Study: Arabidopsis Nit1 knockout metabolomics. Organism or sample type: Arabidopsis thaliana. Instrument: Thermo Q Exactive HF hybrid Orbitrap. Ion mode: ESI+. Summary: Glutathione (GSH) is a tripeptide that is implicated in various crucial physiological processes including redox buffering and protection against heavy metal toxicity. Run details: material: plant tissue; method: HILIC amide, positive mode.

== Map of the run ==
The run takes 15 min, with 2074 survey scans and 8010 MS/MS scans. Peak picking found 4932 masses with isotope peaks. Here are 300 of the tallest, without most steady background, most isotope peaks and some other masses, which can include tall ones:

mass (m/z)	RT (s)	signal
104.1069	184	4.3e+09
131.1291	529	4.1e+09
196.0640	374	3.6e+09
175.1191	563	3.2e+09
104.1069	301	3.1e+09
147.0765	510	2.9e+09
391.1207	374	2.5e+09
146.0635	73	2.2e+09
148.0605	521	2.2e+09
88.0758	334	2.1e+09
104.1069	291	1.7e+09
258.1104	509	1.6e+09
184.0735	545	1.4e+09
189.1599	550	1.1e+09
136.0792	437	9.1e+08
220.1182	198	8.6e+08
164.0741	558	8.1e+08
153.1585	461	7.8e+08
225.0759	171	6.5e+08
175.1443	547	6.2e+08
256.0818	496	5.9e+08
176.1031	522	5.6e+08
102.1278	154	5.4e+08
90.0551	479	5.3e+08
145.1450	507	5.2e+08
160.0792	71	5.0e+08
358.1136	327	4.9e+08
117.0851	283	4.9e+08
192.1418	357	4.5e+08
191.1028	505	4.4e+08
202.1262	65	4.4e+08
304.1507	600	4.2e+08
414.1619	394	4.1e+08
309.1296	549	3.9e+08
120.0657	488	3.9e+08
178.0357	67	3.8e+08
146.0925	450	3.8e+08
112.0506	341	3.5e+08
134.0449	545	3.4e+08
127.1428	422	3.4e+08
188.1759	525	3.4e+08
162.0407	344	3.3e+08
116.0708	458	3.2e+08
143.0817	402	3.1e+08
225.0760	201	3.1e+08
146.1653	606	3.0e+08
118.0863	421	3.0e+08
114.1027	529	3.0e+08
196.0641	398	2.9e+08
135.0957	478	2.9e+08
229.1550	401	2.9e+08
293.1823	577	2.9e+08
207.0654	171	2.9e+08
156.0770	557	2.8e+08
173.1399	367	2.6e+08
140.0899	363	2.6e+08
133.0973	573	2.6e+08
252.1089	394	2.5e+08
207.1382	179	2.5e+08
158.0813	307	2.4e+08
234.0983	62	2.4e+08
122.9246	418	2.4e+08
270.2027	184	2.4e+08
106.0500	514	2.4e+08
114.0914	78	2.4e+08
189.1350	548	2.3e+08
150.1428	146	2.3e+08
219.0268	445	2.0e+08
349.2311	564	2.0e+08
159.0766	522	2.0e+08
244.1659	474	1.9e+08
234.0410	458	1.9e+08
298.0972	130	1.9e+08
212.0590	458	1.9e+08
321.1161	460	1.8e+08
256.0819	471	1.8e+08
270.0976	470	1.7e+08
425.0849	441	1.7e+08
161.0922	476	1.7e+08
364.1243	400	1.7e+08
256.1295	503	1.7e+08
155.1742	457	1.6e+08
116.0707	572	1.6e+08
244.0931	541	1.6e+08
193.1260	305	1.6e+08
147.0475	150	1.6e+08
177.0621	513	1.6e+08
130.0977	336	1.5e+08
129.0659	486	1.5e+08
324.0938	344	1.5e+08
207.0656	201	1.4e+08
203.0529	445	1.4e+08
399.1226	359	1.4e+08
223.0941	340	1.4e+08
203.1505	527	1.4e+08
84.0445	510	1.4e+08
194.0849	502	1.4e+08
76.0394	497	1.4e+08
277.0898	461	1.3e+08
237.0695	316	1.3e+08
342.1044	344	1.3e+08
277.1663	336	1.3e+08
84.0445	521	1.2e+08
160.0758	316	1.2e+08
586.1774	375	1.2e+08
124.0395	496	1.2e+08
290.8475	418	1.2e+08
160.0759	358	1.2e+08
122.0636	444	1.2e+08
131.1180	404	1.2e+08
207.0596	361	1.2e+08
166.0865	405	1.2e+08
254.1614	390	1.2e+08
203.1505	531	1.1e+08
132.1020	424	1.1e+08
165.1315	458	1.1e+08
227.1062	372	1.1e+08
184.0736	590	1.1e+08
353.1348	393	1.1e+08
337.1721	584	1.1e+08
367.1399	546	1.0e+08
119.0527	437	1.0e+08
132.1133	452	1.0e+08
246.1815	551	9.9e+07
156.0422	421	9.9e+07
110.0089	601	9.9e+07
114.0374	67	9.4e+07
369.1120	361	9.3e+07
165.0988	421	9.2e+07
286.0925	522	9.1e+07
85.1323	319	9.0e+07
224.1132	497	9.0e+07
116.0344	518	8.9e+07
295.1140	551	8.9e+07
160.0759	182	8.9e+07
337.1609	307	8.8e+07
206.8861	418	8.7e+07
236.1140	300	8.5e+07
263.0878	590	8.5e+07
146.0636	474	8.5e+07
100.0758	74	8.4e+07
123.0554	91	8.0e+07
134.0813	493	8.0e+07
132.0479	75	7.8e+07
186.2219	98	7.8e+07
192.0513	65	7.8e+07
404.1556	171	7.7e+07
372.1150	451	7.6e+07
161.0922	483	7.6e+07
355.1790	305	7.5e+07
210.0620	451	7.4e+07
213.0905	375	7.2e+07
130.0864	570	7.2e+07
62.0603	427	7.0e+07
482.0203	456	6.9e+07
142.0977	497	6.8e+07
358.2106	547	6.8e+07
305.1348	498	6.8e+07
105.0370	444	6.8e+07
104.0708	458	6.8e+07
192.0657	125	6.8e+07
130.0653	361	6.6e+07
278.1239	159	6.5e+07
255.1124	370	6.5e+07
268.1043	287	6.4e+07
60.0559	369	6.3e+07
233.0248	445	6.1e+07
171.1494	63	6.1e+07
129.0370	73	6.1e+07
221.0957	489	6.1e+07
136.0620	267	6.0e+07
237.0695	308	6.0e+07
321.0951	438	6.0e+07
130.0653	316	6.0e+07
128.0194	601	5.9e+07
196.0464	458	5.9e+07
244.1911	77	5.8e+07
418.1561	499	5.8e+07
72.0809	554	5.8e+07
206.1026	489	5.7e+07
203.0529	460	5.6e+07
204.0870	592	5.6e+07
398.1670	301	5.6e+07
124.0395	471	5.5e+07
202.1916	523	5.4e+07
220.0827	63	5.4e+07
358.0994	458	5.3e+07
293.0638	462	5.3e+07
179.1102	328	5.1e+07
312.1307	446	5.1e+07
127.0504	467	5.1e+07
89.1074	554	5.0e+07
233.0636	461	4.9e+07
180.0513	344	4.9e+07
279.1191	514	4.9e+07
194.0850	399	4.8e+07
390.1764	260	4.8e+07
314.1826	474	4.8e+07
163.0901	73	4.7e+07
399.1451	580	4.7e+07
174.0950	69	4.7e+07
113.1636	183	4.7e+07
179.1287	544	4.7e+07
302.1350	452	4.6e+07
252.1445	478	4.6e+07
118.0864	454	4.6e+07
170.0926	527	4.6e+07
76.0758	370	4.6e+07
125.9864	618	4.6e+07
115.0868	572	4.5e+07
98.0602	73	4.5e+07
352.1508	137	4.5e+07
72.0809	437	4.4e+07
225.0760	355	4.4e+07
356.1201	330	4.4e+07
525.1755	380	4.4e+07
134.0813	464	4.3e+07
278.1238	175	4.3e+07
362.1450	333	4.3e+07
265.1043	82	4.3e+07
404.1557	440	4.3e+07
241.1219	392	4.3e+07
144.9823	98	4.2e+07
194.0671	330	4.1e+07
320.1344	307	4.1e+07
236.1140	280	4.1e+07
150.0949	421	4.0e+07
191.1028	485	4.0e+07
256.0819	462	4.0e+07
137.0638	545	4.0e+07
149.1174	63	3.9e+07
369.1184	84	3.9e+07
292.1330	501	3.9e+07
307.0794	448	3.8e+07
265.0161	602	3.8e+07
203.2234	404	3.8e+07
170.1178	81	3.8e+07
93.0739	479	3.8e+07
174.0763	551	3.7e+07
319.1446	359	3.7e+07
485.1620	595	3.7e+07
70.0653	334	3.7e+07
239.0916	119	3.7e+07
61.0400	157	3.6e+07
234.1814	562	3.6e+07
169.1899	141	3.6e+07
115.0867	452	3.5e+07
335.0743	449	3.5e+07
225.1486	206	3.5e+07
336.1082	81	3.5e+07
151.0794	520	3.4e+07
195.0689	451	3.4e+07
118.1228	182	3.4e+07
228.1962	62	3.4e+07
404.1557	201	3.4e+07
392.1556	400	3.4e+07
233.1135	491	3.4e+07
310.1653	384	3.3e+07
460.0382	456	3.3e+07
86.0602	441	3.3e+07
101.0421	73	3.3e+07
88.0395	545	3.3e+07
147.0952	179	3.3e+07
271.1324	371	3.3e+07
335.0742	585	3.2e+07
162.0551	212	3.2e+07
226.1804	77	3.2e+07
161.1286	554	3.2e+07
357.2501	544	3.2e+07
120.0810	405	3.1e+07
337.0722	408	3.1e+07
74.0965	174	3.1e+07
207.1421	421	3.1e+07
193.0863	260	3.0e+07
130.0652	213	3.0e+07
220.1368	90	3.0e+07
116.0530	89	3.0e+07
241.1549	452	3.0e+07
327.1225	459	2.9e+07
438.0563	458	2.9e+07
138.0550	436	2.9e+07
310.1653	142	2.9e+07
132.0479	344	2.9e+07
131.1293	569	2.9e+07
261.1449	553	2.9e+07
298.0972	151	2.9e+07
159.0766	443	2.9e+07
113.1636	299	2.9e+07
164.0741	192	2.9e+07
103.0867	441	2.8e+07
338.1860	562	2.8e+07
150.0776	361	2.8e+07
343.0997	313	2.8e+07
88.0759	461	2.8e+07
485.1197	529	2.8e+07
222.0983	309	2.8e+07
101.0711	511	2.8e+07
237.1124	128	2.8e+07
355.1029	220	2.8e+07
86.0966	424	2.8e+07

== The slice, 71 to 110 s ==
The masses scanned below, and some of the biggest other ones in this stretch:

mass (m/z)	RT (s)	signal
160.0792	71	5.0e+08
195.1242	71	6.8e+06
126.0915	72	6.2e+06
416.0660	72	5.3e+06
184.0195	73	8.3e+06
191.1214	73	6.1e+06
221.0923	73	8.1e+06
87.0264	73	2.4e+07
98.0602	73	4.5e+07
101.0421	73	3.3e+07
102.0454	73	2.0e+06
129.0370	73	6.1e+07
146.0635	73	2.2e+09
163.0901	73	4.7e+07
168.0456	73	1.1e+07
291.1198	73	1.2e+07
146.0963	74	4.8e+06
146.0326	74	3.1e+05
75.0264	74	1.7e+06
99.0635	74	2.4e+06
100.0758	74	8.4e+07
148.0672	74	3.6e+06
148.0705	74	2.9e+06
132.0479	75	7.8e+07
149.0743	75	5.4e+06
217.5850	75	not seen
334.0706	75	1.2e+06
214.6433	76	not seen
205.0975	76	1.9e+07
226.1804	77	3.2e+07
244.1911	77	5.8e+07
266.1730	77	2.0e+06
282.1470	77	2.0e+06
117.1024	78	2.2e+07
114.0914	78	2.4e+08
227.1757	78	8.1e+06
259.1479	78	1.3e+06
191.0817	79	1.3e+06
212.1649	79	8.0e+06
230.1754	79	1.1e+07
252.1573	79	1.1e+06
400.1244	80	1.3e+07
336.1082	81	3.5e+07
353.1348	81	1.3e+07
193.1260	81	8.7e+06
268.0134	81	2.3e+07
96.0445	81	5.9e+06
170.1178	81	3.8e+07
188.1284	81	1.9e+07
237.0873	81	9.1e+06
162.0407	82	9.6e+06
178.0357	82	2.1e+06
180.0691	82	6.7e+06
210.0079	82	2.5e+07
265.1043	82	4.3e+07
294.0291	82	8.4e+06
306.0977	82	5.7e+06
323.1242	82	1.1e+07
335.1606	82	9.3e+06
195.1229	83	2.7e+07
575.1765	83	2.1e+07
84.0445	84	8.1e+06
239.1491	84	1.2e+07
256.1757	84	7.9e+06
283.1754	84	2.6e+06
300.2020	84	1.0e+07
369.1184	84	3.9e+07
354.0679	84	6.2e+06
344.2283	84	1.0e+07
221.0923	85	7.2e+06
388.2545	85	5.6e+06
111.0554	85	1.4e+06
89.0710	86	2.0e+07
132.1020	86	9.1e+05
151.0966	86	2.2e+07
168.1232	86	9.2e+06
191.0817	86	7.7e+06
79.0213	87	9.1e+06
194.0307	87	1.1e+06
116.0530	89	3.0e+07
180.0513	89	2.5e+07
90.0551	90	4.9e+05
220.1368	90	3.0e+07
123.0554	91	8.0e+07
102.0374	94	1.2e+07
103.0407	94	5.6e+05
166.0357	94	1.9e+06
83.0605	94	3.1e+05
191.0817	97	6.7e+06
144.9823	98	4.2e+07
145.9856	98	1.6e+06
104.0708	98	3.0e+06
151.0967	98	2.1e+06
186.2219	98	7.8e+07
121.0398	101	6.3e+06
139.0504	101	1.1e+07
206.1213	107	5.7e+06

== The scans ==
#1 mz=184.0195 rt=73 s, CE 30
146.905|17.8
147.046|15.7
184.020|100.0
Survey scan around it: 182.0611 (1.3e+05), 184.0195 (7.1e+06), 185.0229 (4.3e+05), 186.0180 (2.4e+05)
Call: Tentative composition C4H11NO3PS+. A better scan would help confirm this.

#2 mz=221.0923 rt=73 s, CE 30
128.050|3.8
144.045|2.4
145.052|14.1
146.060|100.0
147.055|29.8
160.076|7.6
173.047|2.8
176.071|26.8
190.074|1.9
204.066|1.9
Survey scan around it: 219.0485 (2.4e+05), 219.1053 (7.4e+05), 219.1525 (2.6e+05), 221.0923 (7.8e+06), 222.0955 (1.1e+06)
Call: Neutral losses: CH3NO to 176.071, C2H5NO2 to 146.060. [M+H]+ of C11H12N2O3; best candidate, uncertain: 2-(1-methoxy-2-oxo-3H-indol-3-yl)acetamide, CON1C(=O)C(CC(N)=O)c2ccccc21.
Possible structures for C11H12N2O3 [M+H]+ (probability):
  0.56 2-(1-methoxy-2-oxo-3H-indol-3-yl)acetamide, CON1C(=O)C(CC(N)=O)c2ccccc21
  0.44 not listed

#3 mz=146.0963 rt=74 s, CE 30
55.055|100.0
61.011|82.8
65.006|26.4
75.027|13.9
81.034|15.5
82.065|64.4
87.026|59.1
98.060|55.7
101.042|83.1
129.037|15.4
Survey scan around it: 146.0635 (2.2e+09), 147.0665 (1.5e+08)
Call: Not annotated. The spectrum may be mixed.

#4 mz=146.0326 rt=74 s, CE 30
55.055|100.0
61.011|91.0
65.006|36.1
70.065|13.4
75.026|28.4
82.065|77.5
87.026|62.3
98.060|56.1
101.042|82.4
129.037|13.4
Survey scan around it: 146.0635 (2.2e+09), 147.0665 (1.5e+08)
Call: Unknown. The spectrum may be mixed.

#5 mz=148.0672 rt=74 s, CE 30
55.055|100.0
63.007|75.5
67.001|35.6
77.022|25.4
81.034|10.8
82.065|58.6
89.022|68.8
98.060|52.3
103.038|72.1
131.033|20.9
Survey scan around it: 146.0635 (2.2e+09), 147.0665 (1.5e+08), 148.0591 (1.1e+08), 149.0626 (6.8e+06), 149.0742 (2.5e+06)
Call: Not annotated. The spectrum may be mixed.

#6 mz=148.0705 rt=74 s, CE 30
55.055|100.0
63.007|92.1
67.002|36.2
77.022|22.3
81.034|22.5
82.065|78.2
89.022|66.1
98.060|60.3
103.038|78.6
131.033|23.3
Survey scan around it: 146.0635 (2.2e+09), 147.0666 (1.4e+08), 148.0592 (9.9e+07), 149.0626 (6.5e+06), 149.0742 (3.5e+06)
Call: Fragments with one fitting formula: 82.065 C5H8N+. The spectrum may be mixed.

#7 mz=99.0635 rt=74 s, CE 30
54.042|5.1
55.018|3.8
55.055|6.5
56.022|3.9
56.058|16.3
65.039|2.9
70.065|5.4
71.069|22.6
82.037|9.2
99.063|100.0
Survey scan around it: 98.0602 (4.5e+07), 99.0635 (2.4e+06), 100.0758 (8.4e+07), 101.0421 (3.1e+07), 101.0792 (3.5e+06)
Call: Neutral losses: NH3 to 82.037, CO to 71.069, HNCO to 56.058, CH3NO to 54.042. The ion is C5H8NO+. The selected precursor is its M+1 isotope peak.

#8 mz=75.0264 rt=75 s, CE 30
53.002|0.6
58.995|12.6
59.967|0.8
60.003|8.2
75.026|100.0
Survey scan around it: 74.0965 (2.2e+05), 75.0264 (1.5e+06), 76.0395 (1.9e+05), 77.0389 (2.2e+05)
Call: The ion is C3H7S+. Possibly formed in the source.

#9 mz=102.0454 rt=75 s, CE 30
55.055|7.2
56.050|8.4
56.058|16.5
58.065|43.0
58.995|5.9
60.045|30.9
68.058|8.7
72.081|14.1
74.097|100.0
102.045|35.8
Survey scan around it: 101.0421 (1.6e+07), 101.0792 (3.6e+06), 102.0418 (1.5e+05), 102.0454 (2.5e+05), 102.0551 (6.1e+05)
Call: Not annotated. The spectrum may be mixed.

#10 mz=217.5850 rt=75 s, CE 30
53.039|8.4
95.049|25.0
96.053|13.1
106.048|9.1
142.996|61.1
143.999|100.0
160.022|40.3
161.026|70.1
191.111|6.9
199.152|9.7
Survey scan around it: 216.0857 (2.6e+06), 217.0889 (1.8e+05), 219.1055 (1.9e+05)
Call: Unassigned.

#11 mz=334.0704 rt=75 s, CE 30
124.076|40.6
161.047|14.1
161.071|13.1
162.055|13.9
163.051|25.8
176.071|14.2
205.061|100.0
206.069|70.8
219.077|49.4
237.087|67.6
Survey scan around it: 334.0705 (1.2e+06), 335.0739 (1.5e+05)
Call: Fragments with one fitting formula: 124.076 C7H10NO+. Tentative formulas, best first: C11H16N3O7S+ 0.13.

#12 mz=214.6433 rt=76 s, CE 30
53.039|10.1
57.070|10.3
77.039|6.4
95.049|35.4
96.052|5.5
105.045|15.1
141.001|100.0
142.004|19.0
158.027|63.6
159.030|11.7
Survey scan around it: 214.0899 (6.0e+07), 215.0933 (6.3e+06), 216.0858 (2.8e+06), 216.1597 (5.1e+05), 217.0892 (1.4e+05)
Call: Not annotated.

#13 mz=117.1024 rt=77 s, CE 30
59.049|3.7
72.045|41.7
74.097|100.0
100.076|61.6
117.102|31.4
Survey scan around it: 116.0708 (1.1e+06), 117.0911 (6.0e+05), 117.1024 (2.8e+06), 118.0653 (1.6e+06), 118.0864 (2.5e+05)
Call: Neutral losses: NH3 to 100.076, HNCO to 74.097, C2H7N to 72.045. Likely 1,1-diethylurea, CCN(CC)C(N)=O (C5H12N2O, [M+H]+). Likely class: Organic carbonic acids and derivatives.
Possible structures for C5H12N2O [M+H]+ (probability):
  0.75 1,1-diethylurea, CCN(CC)C(N)=O
  0.25 not listed

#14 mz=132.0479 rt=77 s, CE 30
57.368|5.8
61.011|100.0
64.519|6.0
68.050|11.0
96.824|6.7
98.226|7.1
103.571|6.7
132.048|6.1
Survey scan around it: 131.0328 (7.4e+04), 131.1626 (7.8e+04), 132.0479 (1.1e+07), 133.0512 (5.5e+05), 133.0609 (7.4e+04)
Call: Fragment formulas: 68.050 C4H6N+, 61.011 C2H5S+. Likely formula C5H9NOS ([M+H]+, ion C5H10NOS+).
Possible structures for C5H9NOS [M+H]+ (probability):
  0.10 3-cyanopropyl-methyl-oxidosulfanium, C[S+]([O-])CCCC#N
  0.03 N-(methylsulfanylmethyl)prop-2-enamide, C=CC(=O)NCSC
  0.87 not listed

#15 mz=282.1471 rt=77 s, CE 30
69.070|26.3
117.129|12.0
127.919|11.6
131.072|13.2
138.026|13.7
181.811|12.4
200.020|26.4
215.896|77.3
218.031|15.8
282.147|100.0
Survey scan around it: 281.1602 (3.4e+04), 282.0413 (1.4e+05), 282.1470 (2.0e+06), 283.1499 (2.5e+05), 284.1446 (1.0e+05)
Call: The ion is C13H25KNO3+. This ion alone may not settle the call.

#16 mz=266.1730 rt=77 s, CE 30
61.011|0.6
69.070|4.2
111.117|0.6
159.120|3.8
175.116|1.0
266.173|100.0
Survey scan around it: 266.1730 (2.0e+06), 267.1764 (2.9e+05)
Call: Comes out with scan 15, and together they fit one molecule, C13H25NO3, as [M+K]+ there and [M+Na]+ here. The ion is then C13H25NNaO3+.

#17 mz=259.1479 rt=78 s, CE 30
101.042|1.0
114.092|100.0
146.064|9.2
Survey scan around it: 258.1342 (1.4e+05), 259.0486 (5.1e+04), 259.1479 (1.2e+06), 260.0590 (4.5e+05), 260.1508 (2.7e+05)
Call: Assigned ions: 146.064 C6H12NOS+, 114.092 C6H12NO+. Tentative composition C12H23N2O2S+.

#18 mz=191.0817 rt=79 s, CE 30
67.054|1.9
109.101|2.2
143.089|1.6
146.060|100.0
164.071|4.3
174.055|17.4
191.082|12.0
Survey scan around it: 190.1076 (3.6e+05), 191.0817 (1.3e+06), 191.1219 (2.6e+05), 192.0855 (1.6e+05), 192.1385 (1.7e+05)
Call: Fragments: 174.055 C10H8NO2+, 164.071 C9H10NO2+, 146.060 C9H8NO+. The ion is C10H11N2O2+.

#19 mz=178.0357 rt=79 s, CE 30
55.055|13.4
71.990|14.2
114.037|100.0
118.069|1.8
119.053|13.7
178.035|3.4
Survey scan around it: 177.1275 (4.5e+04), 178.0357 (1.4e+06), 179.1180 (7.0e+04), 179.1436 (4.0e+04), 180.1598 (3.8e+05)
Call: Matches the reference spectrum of sulforaphane. Formula C6H11NOS2, ion [M+H]+, structure CS(=O)CCCCN=C=S.

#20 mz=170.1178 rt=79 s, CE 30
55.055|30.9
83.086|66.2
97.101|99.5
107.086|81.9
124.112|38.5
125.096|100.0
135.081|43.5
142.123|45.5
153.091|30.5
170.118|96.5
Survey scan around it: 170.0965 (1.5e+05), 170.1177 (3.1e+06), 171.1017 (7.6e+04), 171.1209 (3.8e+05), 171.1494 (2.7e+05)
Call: The ion is C9H16NO2+.

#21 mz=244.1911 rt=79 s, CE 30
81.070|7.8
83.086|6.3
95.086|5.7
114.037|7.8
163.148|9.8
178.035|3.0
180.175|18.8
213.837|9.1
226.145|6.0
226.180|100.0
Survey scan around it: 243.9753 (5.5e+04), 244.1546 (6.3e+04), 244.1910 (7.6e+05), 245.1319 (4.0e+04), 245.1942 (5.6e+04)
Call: Elutes with scan 15, and together they fit one molecule, C13H25NO3, as [M+K]+ there and [M+H]+ here. The ion is then C13H26NO3+.
Possible structures for C13H25NO3 [M+H]+ (probability):
  0.21 13-amino-13-oxotridecanoic acid, NC(=O)CCCCCCCCCCCC(=O)O (in silico)
  0.79 not listed

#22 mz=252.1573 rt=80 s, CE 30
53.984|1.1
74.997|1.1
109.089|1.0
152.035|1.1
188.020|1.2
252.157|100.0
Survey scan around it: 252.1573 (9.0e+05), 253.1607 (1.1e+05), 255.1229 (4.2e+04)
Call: The ion is C12H23NNaO3+. This ion alone may not settle the call.

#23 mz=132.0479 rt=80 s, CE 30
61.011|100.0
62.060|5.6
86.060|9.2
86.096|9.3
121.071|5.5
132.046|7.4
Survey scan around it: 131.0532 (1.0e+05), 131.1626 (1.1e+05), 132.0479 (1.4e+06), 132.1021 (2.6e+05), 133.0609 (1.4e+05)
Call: The ion is C5H10NOS+.

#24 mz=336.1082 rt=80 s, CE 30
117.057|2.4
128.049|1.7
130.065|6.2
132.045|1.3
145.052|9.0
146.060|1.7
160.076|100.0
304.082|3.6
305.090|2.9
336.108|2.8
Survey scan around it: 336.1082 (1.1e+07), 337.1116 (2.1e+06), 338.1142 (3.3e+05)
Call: Neutral losses: C6H8O6 to 160.076. Fragment formulas: 160.076 C10H10NO+, 130.065 C9H8N+. [M+H]+ of C16H17NO7; a weak lead is COn1cc(CC2(O)C(=O)OC3C(O)COC32O)c2ccccc21 or something close to it.

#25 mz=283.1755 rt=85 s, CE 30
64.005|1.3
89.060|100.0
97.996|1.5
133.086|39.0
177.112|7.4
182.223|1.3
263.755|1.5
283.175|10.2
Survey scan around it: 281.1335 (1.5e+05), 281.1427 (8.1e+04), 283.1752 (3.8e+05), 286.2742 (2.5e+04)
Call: Likely Hexaethylene glycol, OCCOCCOCCOCCOCCOCCO (C12H26O7, [M+H]+).
Possible structures for C12H26O7 [M+H]+ (probability):
  0.83 Hexaethylene glycol, OCCOCCOCCOCCOCCOCCO
  0.17 not listed

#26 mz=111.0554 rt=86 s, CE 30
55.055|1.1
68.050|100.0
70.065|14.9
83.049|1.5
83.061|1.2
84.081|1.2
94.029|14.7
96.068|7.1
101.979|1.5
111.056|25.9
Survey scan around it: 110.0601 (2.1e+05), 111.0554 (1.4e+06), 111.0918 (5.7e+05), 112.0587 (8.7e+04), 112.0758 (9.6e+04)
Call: Neutral losses: NH3 to 94.029, HNCO to 68.050. Likely formula C5H6N2O ([M+H]+, ion C5H7N2O+).

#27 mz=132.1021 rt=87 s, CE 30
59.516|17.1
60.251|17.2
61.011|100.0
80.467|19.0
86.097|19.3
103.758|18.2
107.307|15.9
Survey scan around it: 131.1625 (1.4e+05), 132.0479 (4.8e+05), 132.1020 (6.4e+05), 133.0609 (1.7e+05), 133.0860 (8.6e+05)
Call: Neutral losses: CH2O2 to 86.097. The ion is C6H14NO2+. A better scan would help confirm this. Much of the strong signal is not assigned to this ion.

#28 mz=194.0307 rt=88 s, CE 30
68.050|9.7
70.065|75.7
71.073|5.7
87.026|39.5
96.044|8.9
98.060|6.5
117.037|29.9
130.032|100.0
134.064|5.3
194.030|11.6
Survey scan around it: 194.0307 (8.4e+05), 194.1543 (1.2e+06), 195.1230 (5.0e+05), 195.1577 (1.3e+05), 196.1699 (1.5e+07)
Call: Peaks explained: 130.032 C5H8NOS+, 117.037 C5H9OS+, 96.044 C5H6NO+, 87.026 C4H7S+, 70.065 C4H8N+, 68.050 C4H6N+. Tentative composition C6H12NO2S2+. The spectrum may be mixed.
Possible structures for C6H11NO2S2 [M+H]+ (probability):
  0.14 C[S+]([O-])C=CCCNC(=O)S (in silico)
  0.86 not listed

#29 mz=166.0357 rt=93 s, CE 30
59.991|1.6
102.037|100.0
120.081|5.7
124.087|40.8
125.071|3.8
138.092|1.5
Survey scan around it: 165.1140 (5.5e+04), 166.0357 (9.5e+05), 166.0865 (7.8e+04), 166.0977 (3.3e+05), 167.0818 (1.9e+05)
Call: Tentative composition C5H12NOS2+.
Possible structures for C5H11NOS2 [M+H]+ (probability):
  0.19 4-methylsulfinylbutanethioamide, CS(=O)CCCC(N)=S
  0.04 N-[3-[(R)-methylsulfinyl]propyl]methanethioamide, CS(=O)CCCNC=S
  0.03 CCCNC(=S)[S+](C)[O-] (in silico)
  0.74 not listed

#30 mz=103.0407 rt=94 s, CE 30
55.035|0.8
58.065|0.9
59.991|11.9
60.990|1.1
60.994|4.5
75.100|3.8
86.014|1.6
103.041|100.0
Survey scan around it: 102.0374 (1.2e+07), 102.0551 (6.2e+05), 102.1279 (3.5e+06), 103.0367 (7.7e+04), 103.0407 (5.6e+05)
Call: Neutral losses: NH3 to 86.014. Likely formula C4H7NS ([M+H]+, ion C4H8NS+). The selected precursor is its M+1 isotope peak.

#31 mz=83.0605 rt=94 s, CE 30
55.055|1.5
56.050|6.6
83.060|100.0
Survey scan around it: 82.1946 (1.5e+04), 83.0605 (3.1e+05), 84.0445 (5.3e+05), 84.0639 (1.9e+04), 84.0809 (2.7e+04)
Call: Neutral losses: HCN to 56.050. Likely formula C4H6N2 ([M+H]+, ion C4H7N2+). A better scan would help confirm this.
Possible structures for C4H6N2 [M+H]+ (probability):
  0.31 Fomepizole, Cc1cn[nH]c1
  0.11 1-Methylimidazole, Cn1ccnc1
  0.06 2-Methylimidazole, Cc1ncc[nH]1
  0.52 not listed

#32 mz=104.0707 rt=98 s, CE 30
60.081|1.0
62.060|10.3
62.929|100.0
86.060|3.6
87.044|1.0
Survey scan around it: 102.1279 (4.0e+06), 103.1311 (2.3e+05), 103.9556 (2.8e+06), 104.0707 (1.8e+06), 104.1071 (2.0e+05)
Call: The ion is C4H10NO2+. Much of the strong signal is not assigned to this ion. The spectrum may be mixed.

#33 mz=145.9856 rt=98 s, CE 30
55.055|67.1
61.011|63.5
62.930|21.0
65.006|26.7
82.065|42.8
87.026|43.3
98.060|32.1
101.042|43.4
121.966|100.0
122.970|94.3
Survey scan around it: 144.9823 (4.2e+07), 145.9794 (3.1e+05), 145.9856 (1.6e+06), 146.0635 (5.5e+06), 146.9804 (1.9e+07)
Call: Unassigned. The spectrum may be mixed.

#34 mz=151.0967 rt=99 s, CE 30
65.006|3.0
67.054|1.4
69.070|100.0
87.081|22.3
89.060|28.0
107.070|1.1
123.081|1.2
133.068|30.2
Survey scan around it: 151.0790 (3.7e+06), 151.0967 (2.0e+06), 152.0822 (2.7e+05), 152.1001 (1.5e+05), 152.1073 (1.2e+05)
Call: [M+H]+ of C6H14O4; best candidate, uncertain: Triethylene glycol, OCCOCCOCCO. Likely class: Organooxygen compounds. The spectrum may be mixed.
Possible structures for C6H14O4 [M+H]+ (probability):
  0.56 Triethylene glycol, OCCOCCOCCO
  0.04 1-[1-(1-hydroxyethoxy)ethoxy]ethanol, CC(O)OC(C)OC(C)O
  0.03 1-[1-(2-hydroxyethoxy)ethoxy]ethanol, CC(O)OC(C)OCCO
  0.37 not listed

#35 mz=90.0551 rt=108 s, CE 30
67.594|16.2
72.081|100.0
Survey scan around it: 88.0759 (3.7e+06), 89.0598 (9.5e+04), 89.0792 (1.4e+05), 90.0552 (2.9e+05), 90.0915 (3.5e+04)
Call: The ion is C3H8NO2+. A better scan would help confirm this. Much of the strong signal is not assigned to this ion.

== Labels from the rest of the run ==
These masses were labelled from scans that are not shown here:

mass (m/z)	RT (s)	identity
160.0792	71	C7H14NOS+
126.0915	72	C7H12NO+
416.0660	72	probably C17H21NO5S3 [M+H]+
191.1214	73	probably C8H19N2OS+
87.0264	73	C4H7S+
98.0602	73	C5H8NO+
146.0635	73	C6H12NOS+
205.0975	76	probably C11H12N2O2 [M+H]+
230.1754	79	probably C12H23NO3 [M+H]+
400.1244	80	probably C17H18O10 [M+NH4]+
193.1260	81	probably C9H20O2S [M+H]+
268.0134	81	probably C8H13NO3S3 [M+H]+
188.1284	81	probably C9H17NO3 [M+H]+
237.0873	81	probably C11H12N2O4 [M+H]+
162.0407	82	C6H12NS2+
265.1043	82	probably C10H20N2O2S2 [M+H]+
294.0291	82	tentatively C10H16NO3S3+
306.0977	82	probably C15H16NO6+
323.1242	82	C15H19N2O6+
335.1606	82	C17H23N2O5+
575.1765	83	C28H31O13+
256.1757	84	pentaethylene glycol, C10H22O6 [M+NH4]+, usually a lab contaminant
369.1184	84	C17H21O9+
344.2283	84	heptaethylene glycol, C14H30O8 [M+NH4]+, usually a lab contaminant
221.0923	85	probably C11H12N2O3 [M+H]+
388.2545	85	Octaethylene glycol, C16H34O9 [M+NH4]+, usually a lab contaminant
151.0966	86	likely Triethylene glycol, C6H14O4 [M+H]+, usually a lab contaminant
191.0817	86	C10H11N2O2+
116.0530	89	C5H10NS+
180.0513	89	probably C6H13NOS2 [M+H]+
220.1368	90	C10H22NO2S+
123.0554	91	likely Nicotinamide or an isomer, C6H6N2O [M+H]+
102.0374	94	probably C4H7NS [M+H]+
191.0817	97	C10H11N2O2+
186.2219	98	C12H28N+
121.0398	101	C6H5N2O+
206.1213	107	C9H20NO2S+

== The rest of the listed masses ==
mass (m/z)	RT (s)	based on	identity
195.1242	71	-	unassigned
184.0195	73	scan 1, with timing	tentatively C4H11NO3PS+, though it may just be [M+K]+ of the molecule that gives 146.0635 (C6H11NOS)
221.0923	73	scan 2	tentatively 2-(1-methoxy-2-oxo-3H-indol-3-yl)acetamide, C11H12N2O3 [M+H]+
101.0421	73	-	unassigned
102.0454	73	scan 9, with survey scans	probably an isotope peak of 101.0421
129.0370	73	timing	probably [M+H-NH3]+ of the molecule that gives 146.0635 (C6H11NOS)
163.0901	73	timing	probably [M+NH4]+ of the molecule that gives 146.0635 (C6H11NOS)
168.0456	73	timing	probably [M+Na]+ of the molecule that gives 146.0635 (C6H11NOS)
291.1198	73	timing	probably [2M+H]+ of the molecule that gives 146.0635 (C6H11NOS)
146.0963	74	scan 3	unassigned
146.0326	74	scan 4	unassigned
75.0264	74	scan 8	C3H7S+
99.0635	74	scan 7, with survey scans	probably an isotope peak of 98.0602
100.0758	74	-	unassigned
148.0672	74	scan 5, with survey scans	probably an isotope peak of 146.0635
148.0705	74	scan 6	unassigned
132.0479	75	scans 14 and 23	probably C5H9NOS [M+H]+
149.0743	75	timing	probably [M+NH4]+ of the molecule that gives 132.0479 (C5H9NOS)
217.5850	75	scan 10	unassigned
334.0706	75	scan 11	unassigned
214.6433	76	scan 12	unassigned
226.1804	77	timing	probably [M+H-H2O]+ of the molecule that gives 244.1911 (C13H25NO3)
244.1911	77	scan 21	probably C13H25NO3 [M+H]+
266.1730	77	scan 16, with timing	probably [M+Na]+ of the molecule that gives 244.1911 (C13H25NO3)
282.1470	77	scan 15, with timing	probably [M+K]+ of the molecule that gives 244.1911 (C13H25NO3)
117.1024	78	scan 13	likely 1,1-diethylurea, C5H12N2O [M+H]+, usually a lab contaminant
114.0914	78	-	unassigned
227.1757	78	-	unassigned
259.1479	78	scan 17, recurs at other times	tentatively C12H23N2O2S+ (perhaps background, or a peak's tail)
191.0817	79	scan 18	C10H11N2O2+
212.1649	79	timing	probably [M+H-H2O]+ of the molecule that gives 230.1754 (C12H23NO3)
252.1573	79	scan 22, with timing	probably [M+Na]+ of the molecule that gives 230.1754 (C12H23NO3)
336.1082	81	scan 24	tentatively COn1cc(CC2(O)C(=O)OC3C(O)COC32O)c2ccccc21 or an isomer, C16H17NO7 [M+H]+
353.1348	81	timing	probably [M+NH4]+ of the molecule that gives 336.1082 (tentatively COn1cc(CC2(O)C(=O)OC3C(O)COC32O)c2ccccc21 or an isomer)
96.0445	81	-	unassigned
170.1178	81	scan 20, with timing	probably [M+H-H2O]+ of the molecule that gives 188.1284 (C9H17NO3)
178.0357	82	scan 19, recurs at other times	putatively sulforaphane, C6H11NOS2 [M+H]+ (perhaps background, or a peak's tail)
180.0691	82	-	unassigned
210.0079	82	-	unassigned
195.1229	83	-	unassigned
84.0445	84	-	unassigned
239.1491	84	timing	probably [M+H]+ of the molecule that gives 256.1757 (pentaethylene glycol), usually a lab contaminant
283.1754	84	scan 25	likely Hexaethylene glycol, C12H26O7 [M+H]+, usually a lab contaminant
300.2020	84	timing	probably [M+NH4]+ of the molecule that gives 283.1754 (likely Hexaethylene glycol), usually a lab contaminant
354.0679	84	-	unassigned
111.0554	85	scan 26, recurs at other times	probably C5H6N2O [M+H]+ (perhaps background, or a peak's tail)
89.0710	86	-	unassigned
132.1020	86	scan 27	probably C6H14NO2+ (the spectrum may be mixed)
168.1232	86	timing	probably [M+NH4]+ of the molecule that gives 151.0966 (likely Triethylene glycol), usually a lab contaminant
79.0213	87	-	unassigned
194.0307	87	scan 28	tentatively C6H12NO2S2+ (the spectrum may be mixed)
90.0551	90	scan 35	probably C3H8NO2+ (the spectrum may be mixed)
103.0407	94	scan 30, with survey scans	probably an isotope peak of 102.0374
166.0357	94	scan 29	tentatively C5H12NOS2+
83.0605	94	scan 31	probably C4H6N2 [M+H]+
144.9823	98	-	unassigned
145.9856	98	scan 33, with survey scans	probably an isotope peak of 144.9823
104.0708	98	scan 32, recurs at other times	probably C4H10NO2+ (the spectrum may be mixed) (perhaps background, or a peak's tail)
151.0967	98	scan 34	tentatively Triethylene glycol, C6H14O4 [M+H]+ (the spectrum may be mixed), usually a lab contaminant
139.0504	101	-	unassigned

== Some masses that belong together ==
- At 73 s, 5 masses probably come from one molecule, C6H11NOS: 146.0635 [M+H]+, 168.0456 [M+Na]+, 163.0901 [M+NH4]+, 291.1198 [2M+H]+ and 129.0370 [M+H-NH3]+.
- At 75 s, 2 masses probably come from one molecule, C5H9NOS: 132.0479 [M+H]+ and 149.0743 [M+NH4]+.
- At 77 s, 4 masses probably come from one molecule, C13H25NO3: 244.1911 [M+H]+, 266.1730 [M+Na]+, 282.1470 [M+K]+ and 226.1804 [M+H-H2O]+.
- At 79 s, 3 masses probably come from one molecule, C12H23NO3: 230.1754 [M+H]+, 252.1573 [M+Na]+ and 212.1649 [M+H-H2O]+.
- At 81 s, 2 masses probably come from one molecule, tentatively COn1cc(CC2(O)C(=O)OC3C(O)COC32O)c2ccccc21 or an isomer (C16H17NO7): 336.1082 [M+H]+ and 353.1348 [M+NH4]+.
- At 81 s, 2 masses probably come from one molecule, C9H17NO3: 188.1284 [M+H]+ and 170.1178 [M+H-H2O]+.
- At 84 s, 2 masses probably come from one molecule, likely Hexaethylene glycol (C12H26O7), usually a lab contaminant: 283.1754 [M+H]+ and 300.2020 [M+NH4]+.
- At 84 s, 2 masses probably come from one molecule, pentaethylene glycol (C10H22O6), usually a lab contaminant: 256.1757 [M+NH4]+ and 239.1491 [M+H]+.
- At 86 s, 2 masses probably come from one molecule, likely Triethylene glycol (C6H14O4), usually a lab contaminant: 151.0966 [M+H]+ and 168.1232 [M+NH4]+.